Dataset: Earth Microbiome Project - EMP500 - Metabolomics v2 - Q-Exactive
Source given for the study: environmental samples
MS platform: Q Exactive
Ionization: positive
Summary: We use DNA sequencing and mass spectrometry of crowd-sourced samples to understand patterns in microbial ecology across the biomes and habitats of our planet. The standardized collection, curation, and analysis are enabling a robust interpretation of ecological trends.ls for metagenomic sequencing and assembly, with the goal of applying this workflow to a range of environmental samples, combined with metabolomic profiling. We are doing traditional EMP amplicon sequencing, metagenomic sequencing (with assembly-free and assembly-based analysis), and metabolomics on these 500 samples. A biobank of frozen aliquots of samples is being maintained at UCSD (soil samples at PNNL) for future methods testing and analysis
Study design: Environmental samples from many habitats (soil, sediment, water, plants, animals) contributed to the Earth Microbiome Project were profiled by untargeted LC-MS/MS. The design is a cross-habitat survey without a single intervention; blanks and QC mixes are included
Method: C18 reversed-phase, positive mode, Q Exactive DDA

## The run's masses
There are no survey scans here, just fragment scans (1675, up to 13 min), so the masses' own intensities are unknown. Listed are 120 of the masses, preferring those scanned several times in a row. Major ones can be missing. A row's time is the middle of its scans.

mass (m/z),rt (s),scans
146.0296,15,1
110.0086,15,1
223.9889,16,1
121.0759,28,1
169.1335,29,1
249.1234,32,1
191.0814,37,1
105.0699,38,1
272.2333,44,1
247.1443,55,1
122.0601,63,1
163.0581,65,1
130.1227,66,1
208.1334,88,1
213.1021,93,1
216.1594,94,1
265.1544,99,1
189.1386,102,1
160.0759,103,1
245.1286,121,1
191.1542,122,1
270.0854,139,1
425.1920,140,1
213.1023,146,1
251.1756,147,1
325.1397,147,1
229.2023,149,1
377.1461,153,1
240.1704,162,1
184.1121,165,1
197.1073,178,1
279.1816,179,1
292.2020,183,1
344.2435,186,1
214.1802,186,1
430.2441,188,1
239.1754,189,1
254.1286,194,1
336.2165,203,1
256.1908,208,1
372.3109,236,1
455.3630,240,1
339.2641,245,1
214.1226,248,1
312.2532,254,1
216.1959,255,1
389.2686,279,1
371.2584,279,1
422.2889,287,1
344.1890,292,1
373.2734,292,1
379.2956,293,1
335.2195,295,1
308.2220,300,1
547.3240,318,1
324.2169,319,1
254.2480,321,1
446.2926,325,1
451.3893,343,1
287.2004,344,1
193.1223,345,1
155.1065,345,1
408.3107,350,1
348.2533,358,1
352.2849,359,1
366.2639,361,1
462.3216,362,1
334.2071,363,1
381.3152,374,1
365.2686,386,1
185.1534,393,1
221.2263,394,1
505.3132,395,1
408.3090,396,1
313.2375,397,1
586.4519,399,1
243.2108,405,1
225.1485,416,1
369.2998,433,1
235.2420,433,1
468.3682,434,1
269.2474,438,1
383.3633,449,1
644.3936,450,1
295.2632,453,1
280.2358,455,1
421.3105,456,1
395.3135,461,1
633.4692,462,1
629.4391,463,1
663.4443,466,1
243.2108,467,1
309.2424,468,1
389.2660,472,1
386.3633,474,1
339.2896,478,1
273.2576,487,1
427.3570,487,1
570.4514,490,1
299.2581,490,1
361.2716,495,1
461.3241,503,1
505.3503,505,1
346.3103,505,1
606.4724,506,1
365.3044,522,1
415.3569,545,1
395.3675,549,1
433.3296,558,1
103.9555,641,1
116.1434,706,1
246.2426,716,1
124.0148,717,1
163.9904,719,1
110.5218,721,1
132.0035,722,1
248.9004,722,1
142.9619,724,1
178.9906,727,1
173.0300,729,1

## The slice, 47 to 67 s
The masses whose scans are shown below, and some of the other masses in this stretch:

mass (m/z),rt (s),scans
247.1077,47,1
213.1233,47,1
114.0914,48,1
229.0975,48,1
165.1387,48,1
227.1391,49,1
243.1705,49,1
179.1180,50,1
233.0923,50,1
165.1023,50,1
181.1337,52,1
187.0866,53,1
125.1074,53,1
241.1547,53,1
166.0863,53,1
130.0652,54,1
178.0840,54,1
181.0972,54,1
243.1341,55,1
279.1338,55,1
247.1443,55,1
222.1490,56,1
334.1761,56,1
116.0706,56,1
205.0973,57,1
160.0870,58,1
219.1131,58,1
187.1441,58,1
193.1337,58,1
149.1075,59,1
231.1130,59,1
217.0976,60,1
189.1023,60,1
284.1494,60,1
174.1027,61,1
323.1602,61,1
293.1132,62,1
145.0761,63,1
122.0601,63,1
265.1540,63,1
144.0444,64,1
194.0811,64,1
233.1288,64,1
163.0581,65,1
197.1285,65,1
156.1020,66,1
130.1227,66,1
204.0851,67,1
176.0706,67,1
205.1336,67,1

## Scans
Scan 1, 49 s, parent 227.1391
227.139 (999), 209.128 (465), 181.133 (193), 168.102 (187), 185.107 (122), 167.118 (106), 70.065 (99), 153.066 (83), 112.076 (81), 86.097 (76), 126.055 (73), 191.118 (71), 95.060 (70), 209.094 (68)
Likely formula C11H18N2O3 ([M+H]+, ion C11H19N2O3+).
Fragment ions: 227.139 precursor | 209.128 C11H17N2O2+ | 191.118 C11H15N2O+ | 181.133 C10H17N2O+ | 168.102 C9H14NO2+ | 167.118 C9H15N2O+ | 153.066 C7H9N2O2+ | 126.055 C6H8NO2+ | 112.076 C6H10NO+ | 95.060 C5H7N2+ | 86.097 C5H12N+ | 70.065 C4H8N+

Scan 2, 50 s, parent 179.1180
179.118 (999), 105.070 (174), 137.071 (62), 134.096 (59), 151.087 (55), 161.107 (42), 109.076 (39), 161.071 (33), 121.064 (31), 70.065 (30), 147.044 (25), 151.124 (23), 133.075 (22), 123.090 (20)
The ion is C10H15N2O+.
Fragment ions: 179.118 precursor | 161.107 C10H13N2+ | 151.087 C8H11N2O+ | 137.071 C7H9N2O+ | 134.096 C9H12N+ | 133.075 C8H9N2+ | 121.064 C8H9O+ | 109.076 C6H9N2+ | 105.070 C8H9+ | 70.065 C4H8N+

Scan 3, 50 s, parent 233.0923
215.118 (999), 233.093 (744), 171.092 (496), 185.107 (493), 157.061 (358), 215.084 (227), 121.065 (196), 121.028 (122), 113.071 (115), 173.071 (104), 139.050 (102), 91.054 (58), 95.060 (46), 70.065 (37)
Likely formula C12H12N2O3 ([M+H]+, ion C12H13N2O3+).

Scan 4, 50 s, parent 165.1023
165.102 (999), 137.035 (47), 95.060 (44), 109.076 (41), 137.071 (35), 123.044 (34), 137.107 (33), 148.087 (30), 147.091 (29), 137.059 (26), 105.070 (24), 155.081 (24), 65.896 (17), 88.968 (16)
Likely formula C9H12N2O ([M+H]+, ion C9H13N2O+).

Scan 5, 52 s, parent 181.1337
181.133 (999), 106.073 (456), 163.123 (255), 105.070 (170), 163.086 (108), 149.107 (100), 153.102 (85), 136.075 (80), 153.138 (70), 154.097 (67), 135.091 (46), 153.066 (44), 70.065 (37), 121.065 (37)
Likely formula C10H16N2O ([M+H]+, ion C10H17N2O+).
Fragment ions: 181.133 precursor | 163.123 C10H15N2+ | 153.138 C9H17N2+ | 153.102 C8H13N2O+ | 149.107 C9H13N2+ | 136.075 C8H10NO+ | 135.091 C8H11N2+ | 121.065 C8H9O+ | 105.070 C8H9+ | 70.065 C4H8N+

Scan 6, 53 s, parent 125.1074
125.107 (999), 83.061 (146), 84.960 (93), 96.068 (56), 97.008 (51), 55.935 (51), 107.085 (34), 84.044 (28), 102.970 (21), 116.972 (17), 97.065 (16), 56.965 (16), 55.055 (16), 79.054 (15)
The ion is C7H13N2+.

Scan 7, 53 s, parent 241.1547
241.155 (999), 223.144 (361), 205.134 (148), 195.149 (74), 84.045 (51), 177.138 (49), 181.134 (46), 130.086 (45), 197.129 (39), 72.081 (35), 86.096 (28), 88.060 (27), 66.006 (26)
Likely formula C12H20N2O3 ([M+H]+, ion C12H21N2O3+).
Fragment ions: 241.155 precursor | 223.144 C12H19N2O2+ | 205.134 C12H17N2O+ | 197.129 C10H17N2O2+ | 195.149 C11H19N2O+ | 181.134 C10H17N2O+ | 177.138 C11H17N2+ | 130.086 C6H12NO2+ | 86.096 C5H12N+ | 84.045 C4H6NO+ | 72.081 C4H10N+

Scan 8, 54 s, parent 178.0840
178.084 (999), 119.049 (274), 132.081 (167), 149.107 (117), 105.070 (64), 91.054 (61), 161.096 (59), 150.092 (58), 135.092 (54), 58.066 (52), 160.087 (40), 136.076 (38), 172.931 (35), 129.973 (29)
The ion is C8H13NNaO2+. This ion alone may not settle the call.

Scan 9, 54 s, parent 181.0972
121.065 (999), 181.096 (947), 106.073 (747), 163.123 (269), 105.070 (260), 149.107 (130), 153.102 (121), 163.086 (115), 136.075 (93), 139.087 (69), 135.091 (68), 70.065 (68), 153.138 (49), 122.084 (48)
The ion is C9H13N2O2+.
Fragment ions: 181.096 precursor | 163.086 C9H11N2O+ | 153.102 C8H13N2O+ | 139.087 C7H11N2O+ | 136.075 C8H10NO+ | 135.091 C8H11N2+ | 121.065 C8H9O+ | 105.070 C8H9+ | 70.065 C4H8N+

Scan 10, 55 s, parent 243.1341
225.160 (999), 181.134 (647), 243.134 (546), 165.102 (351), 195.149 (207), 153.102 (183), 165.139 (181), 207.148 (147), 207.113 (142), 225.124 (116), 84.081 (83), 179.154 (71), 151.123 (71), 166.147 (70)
Likely formula C11H18N2O4 ([M+H]+, ion C11H19N2O4+). A better scan would help confirm this.
Fragment ions: 243.134 precursor | 225.124 C11H17N2O3+ | 207.113 C11H15N2O2+ | 181.134 C10H17N2O+ | 165.139 C10H17N2+ | 165.102 C9H13N2O+ | 153.102 C8H13N2O+ | 151.123 C9H15N2+ | 84.081 C5H10N+

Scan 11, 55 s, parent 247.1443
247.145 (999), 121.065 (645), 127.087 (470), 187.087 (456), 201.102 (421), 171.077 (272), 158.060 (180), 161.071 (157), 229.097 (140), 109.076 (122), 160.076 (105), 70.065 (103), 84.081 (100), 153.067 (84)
Ion formula probably C14H19N2O2+.
Fragment ions: 247.145 precursor | 201.102 C12H13N2O+ | 187.087 C11H11N2O+ | 161.071 C9H9N2O+ | 160.076 C10H10NO+ | 158.060 C10H8NO+ | 153.067 C7H9N2O2+ | 127.087 C6H11N2O+ | 121.065 C8H9O+ | 109.076 C6H9N2+ | 84.081 C5H10N+ | 70.065 C4H8N+

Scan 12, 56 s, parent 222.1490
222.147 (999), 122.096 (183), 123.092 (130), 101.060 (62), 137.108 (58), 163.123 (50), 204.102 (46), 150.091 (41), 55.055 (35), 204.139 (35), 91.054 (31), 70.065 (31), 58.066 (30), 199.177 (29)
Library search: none. No formula scored well. Mass differences fit H2O to 204.139. Fragments with one fitting formula: 163.123 C10H15N2+, 150.091 C9H12NO+, 122.096 C8H12N+, 101.060 C5H9O2+, 91.054 C7H7+, 70.065 C4H8N+, 58.066 C3H8N+, 55.055 C4H7+. Often a marker: 91.054 (benzyl or tropylium), 70.065 (proline immonium); isomers are possible.

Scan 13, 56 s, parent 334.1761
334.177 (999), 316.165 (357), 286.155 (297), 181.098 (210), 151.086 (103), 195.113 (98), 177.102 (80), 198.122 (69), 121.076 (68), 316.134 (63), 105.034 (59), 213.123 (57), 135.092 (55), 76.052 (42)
Ion formula probably C17H24N3O4+.
Fragment ions: 334.177 precursor | 316.165 C17H22N3O3+ | 286.155 C16H20N3O2+ | 213.123 C10H17N2O3+ | 195.113 C10H15N2O2+ | 181.098 C9H13N2O2+ | 177.102 C10H13N2O+ | 151.086 C8H11N2O+ | 135.092 C8H11N2+ | 121.076 C7H9N2+ | 105.034 C7H5O+

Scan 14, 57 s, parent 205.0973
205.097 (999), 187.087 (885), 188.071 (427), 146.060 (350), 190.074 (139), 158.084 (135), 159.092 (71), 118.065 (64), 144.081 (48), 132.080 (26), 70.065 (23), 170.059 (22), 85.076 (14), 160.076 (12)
Likely formula C11H12N2O2 ([M+H]+, ion C11H13N2O2+).
Fragment ions: 205.097 precursor | 188.071 C11H10NO2+ | 187.087 C11H11N2O+ | 159.092 C10H11N2+ | 158.084 C10H10N2+• | 146.060 C9H8NO+ | 144.081 C10H10N+ | 118.065 C8H8N+

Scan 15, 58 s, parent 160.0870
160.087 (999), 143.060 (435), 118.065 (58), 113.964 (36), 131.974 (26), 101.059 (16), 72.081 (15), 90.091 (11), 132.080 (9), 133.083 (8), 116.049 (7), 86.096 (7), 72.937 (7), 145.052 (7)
Likely formula C9H9N3 ([M+H]+, ion C9H10N3+).
Fragment ions: 160.087 precursor | 143.060 C9H7N2+ | 118.065 C8H8N+
Possible structures for C9H9N3 [M+H]+ (probability): 0.27 1H-indole-3-carboximidamide, N=C(N)c1c[nH]c2ccccc12 | 0.73 other

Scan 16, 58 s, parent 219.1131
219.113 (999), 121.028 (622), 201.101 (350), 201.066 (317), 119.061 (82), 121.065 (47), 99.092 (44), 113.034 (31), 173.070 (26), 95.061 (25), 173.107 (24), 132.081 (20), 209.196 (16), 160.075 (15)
Likely formula C12H14N2O2 ([M+H]+, ion C12H15N2O2+).
Fragment ions: 219.113 precursor | 201.101 C12H13N2O+ | 173.070 C10H9N2O+ | 121.065 C8H9O+ | 121.028 C7H5O2+ | 119.061 C7H7N2+ | 113.034 C4H5N2O2+ | 99.092 C5H11N2+
Possible structures for C12H14N2O2 [M+H]+ (probability): 0.06 N-(4-cyanobutyl)-4-hydroxybenzamide, N#CCCCCNC(=O)c1ccc(O)cc1 | 0.06 N-(cyclopentylideneamino)-2-hydroxybenzamide, O=C(NN=C1CCCC1)c1ccccc1O | 0.88 other

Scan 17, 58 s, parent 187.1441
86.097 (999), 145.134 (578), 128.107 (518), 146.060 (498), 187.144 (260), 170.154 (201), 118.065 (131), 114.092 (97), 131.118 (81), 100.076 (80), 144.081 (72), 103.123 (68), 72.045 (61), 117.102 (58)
Likely formula C9H18N2O2 ([M+H]+, ion C9H19N2O2+). Class: Carboxylic acids and derivatives.
Fragment ions: 187.144 precursor | 145.134 C7H17N2O+ | 131.118 C6H15N2O+ | 128.107 C7H14NO+ | 117.102 C5H13N2O+ | 114.092 C6H12NO+ | 103.123 C5H15N2+ | 100.076 C5H10NO+ | 86.097 C5H12N+ | 72.045 C3H6NO+
Possible structures for C9H18N2O2 [M+H]+ (probability): 0.14 N-(5-acetamidopentyl)acetamide, CC(=O)NCCCCCNC(C)=O | 0.05 N-(4-acetamidobutyl)propanamide, CCC(=O)NCCCCNC(C)=O (in silico) | 0.81 other

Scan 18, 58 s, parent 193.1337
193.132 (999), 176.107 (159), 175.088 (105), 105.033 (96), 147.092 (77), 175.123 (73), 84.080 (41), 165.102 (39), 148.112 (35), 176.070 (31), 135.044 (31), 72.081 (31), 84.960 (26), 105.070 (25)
Likely formula C11H16N2O ([M+H]+, ion C11H17N2O+).
Fragment ions: 193.132 precursor | 176.107 C11H14NO+ | 175.123 C11H15N2+ | 165.102 C9H13N2O+ | 148.112 C10H14N+ | 147.092 C9H11N2+ | 105.070 C8H9+ | 105.033 C7H5O+ | 84.080 C5H10N+ | 72.081 C4H10N+
Possible structures for C11H16N2O [M+H]+ (probability): 0.31 Aminobutyl benzamide, NCCCCNC(=O)c1ccccc1 | 0.69 other

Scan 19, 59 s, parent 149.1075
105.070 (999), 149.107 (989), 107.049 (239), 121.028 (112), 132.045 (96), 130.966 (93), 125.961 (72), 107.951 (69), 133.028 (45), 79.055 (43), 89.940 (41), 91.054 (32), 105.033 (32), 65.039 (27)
Ion formula probably C9H13N2+.
Fragment ions: 149.107 precursor | 105.070 C8H9+ | 79.055 C6H7+

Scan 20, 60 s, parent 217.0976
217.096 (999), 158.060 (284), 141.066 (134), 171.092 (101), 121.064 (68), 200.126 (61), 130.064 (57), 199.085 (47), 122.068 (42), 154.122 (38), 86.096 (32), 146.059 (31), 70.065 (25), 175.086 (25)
Ion formula probably C12H13N2O2+.
Fragment ions: 217.096 precursor | 175.086 C10H11N2O+ | 171.092 C11H11N2+ | 158.060 C10H8NO+ | 146.059 C9H8NO+ | 141.066 C6H9N2O2+ | 130.064 C9H8N+ | 121.064 C8H9O+ | 70.065 C4H8N+

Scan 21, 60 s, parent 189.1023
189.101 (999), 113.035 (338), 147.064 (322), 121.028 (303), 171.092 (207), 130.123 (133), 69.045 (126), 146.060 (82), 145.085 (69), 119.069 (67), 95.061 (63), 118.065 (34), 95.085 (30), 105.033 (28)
Likely formula C11H12N2O ([M+H]+, ion C11H13N2O+).

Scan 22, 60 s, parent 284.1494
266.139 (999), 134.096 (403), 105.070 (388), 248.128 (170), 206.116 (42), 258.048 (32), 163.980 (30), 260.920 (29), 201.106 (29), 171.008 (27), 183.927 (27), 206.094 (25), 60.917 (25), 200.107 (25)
Likely formula C14H21NO5 ([M+H]+, ion C14H22NO5+).
Fragment ions: 266.139 C14H20NO4+ | 248.128 C14H18NO3+ | 134.096 C9H12N+ | 105.070 C8H9+
Possible structures for C14H21NO5 [M+H]+ (probability): 0.14 3,4,5,6-tetrahydroxy-2-(2-phenylethylamino)hexanal, O=CC(NCCc1ccccc1)C(O)C(O)C(O)CO | 0.05 OCC1OC(O)(CNCCc2ccccc2)C(O)C1O (in silico) | 0.05 OC1COC(O)(CNCCc2ccccc2)C(O)C1O (in silico) | 0.03 OCC1(O)OC(CNCCc2ccccc2)C(O)C1O | 0.73 other

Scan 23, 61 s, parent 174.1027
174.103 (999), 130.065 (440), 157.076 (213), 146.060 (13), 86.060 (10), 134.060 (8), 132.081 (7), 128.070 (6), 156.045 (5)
Likely formula C10H11N3 ([M+H]+, ion C10H12N3+).
Fragment ions: 174.103 precursor | 157.076 C10H9N2+ | 130.065 C9H8N+

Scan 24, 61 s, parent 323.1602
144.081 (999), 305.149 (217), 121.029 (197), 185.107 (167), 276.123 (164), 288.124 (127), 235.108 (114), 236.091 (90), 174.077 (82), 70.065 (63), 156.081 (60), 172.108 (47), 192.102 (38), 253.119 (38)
Likely formula C16H22N2O5 ([M+H]+, ion C16H23N2O5+).
Fragment ions: 305.149 C16H21N2O4+ | 288.124 C16H18NO4+ | 276.123 C15H18NO4+ | 236.091 C12H14NO4+ | 235.108 C12H15N2O3+ | 185.107 C12H13N2+ | 174.077 C7H12NO4+ | 156.081 C11H10N+ | 144.081 C10H10N+ | 121.029 C7H5O2+ | 70.065 C4H8N+
Possible structures for C16H22N2O5 [M+H]+ (probability): 0.07 OCC1OC(O)C(NCCc2c[nH]c3ccccc23)C(O)C1O (in silico) | 0.06 NCCc1cn(C2OC(CO)C(O)C(O)C2O)c2ccccc12 | 0.03 OCC1OC(NCCc2c[nH]c3ccccc23)C(O)C(O)C1O (in silico) | 0.84 other

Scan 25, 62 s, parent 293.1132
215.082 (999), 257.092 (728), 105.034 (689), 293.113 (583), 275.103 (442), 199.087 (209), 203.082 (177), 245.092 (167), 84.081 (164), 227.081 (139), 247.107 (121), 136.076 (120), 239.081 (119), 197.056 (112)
Likely O=C(c1ccccc1)c1ncc(C(O)C(O)C(O)CO)[nH]1 (C14H16N2O5, [M+H]+).
Fragment ions: 293.113 precursor | 275.103 C14H15N2O4+ | 257.092 C14H13N2O3+ | 247.107 C13H15N2O3+ | 245.092 C13H13N2O3+ | 239.081 C14H11N2O2+ | 227.081 C13H11N2O2+ | 215.082 C12H11N2O2+ | 203.082 C11H11N2O2+ (*C(O)c1cnc(C(=O)c2ccccc2)[nH]1) | 199.087 C12H11N2O+ | 197.056 C8H9N2O4+ | 136.076 C8H10NO+ | 105.034 C7H5O+ benzoyl | 84.081 C5H10N+
Possible structures for C14H16N2O5 [M+H]+ (probability): 0.74 O=C(c1ccccc1)c1ncc(C(O)C(O)C(O)CO)[nH]1 | 0.26 other

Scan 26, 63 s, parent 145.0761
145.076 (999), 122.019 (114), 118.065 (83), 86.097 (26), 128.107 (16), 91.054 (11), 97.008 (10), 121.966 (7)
Ion formula probably C9H9N2+. May be an in-source fragment.

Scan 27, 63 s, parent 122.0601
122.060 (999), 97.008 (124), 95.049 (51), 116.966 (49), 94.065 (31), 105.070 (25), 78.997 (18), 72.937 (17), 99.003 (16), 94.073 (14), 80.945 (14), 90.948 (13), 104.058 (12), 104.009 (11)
The ion is C7H8NO+. A better scan would help confirm this.

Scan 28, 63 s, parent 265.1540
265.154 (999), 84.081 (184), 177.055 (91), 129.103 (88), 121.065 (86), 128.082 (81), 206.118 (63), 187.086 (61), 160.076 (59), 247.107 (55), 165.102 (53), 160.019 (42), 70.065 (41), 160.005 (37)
[M+H]+ of C14H20N2O3; best candidate, uncertain: Feruloylputrescine, COc1cc(C=CC(=O)NCCCCN)ccc1O. A better scan would help confirm this.
Fragment ions: 265.154 precursor | 206.118 C12H16NO2+ | 187.086 C11H11N2O+ | 177.055 C10H9O3+ | 165.102 C9H13N2O+ | 160.076 C10H10NO+ | 129.103 C6H13N2O+ | 121.065 C8H9O+ | 84.081 C5H10N+ | 70.065 C4H8N+
Possible structures for C14H20N2O3 [M+H]+ (probability): 0.54 Feruloylputrescine, COc1cc(C=CC(=O)NCCCCN)ccc1O | 0.04 COc1ccc(C=CC(=O)NCCCCN)cc1O | 0.42 other

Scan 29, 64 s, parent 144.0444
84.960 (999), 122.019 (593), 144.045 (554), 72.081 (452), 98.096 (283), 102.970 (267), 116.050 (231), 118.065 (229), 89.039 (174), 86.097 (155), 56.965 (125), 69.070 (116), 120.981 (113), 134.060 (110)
Ion formula probably C9H6NO+. A better scan would help confirm this.

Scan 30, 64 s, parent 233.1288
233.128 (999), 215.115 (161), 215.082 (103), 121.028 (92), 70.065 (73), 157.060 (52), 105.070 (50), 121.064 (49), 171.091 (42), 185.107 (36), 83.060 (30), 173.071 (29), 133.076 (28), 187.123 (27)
Ion formula probably C13H17N2O2+.
Fragment ions: 233.128 precursor | 187.123 C12H15N2+ | 185.107 C12H13N2+ | 173.071 C10H9N2O+ | 171.091 C11H11N2+ | 133.076 C8H9N2+ | 121.064 C8H9O+ | 121.028 C7H5O2+ | 105.070 C8H9+ | 83.060 C4H7N2+ | 70.065 C4H8N+

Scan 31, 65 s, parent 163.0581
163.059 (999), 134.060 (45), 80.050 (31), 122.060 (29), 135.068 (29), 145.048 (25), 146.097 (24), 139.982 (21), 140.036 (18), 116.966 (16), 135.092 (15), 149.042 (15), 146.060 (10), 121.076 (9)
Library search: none. No formula scored well. Mass differences fit H2O to 145.048.

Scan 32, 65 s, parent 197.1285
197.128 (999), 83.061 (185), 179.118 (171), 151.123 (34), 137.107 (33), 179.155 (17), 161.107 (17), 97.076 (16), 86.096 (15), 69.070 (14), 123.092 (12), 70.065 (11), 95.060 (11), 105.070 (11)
The ion is C10H17N2O2+.
Fragment ions: 197.128 precursor | 179.118 C10H15N2O+ | 161.107 C10H13N2+ | 151.123 C9H15N2+ | 137.107 C8H13N2+ | 123.092 C7H11N2+ | 105.070 C8H9+ | 97.076 C5H9N2+ | 95.060 C5H7N2+ | 86.096 C5H12N+ | 83.061 C4H7N2+ | 70.065 C4H8N+ | 69.070 C5H9+

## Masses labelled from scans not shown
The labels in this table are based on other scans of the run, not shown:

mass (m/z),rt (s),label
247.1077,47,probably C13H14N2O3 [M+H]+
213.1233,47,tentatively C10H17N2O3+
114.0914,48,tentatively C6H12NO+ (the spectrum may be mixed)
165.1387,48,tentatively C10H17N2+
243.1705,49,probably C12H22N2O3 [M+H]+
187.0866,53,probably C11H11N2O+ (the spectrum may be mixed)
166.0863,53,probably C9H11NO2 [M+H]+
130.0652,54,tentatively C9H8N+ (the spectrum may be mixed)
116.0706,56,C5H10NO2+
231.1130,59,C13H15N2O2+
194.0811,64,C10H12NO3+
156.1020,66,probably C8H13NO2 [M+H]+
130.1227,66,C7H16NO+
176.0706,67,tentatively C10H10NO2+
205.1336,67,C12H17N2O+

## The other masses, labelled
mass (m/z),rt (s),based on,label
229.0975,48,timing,probably [M+H-H2O]+ of the molecule that gives 247.1077 (C13H14N2O3)
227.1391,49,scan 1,probably C11H18N2O3 [M+H]+
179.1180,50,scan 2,C10H15N2O+
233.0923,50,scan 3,probably C12H12N2O3 [M+H]+
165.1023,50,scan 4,probably C9H12N2O [M+H]+
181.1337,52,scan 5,probably C10H16N2O [M+H]+
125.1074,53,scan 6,probably C7H13N2+
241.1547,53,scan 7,probably C12H20N2O3 [M+H]+
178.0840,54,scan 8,probably C8H13NNaO2+
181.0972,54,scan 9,C9H13N2O2+
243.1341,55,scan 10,probably C11H18N2O4 [M+H]+
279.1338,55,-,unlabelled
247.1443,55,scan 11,tentatively C14H19N2O2+
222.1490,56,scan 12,unlabelled
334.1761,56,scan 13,tentatively C17H24N3O4+
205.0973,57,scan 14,probably C11H12N2O2 [M+H]+
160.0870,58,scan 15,probably C9H9N3 [M+H]+
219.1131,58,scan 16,probably C12H14N2O2 [M+H]+
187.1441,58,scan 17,probably C9H18N2O2 [M+H]+
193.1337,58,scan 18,probably C11H16N2O [M+H]+
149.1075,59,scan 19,tentatively C9H13N2+
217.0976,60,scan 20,tentatively C12H13N2O2+
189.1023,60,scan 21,probably C11H12N2O [M+H]+
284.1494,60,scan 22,probably C14H21NO5 [M+H]+
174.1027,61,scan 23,probably C10H11N3 [M+H]+
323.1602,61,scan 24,probably C16H22N2O5 [M+H]+
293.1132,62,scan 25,"likely O=C(c1ccccc1)c1ncc(C(O)C(O)C(O)CO)[nH]1, C14H16N2O5 [M+H]+"
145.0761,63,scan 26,tentatively C9H9N2+
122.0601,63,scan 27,probably C7H8NO+
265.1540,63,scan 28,"tentatively Feruloylputrescine, C14H20N2O3 [M+H]+"
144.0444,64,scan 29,tentatively C9H6NO+
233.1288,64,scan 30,tentatively C13H17N2O2+
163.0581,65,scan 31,unlabelled
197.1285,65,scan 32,C10H17N2O2+
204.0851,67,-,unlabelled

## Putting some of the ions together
- At 47 s, 2 masses probably come from one molecule, C13H14N2O3: 247.1077 [M+H]+ and 229.0975 [M+H-H2O]+.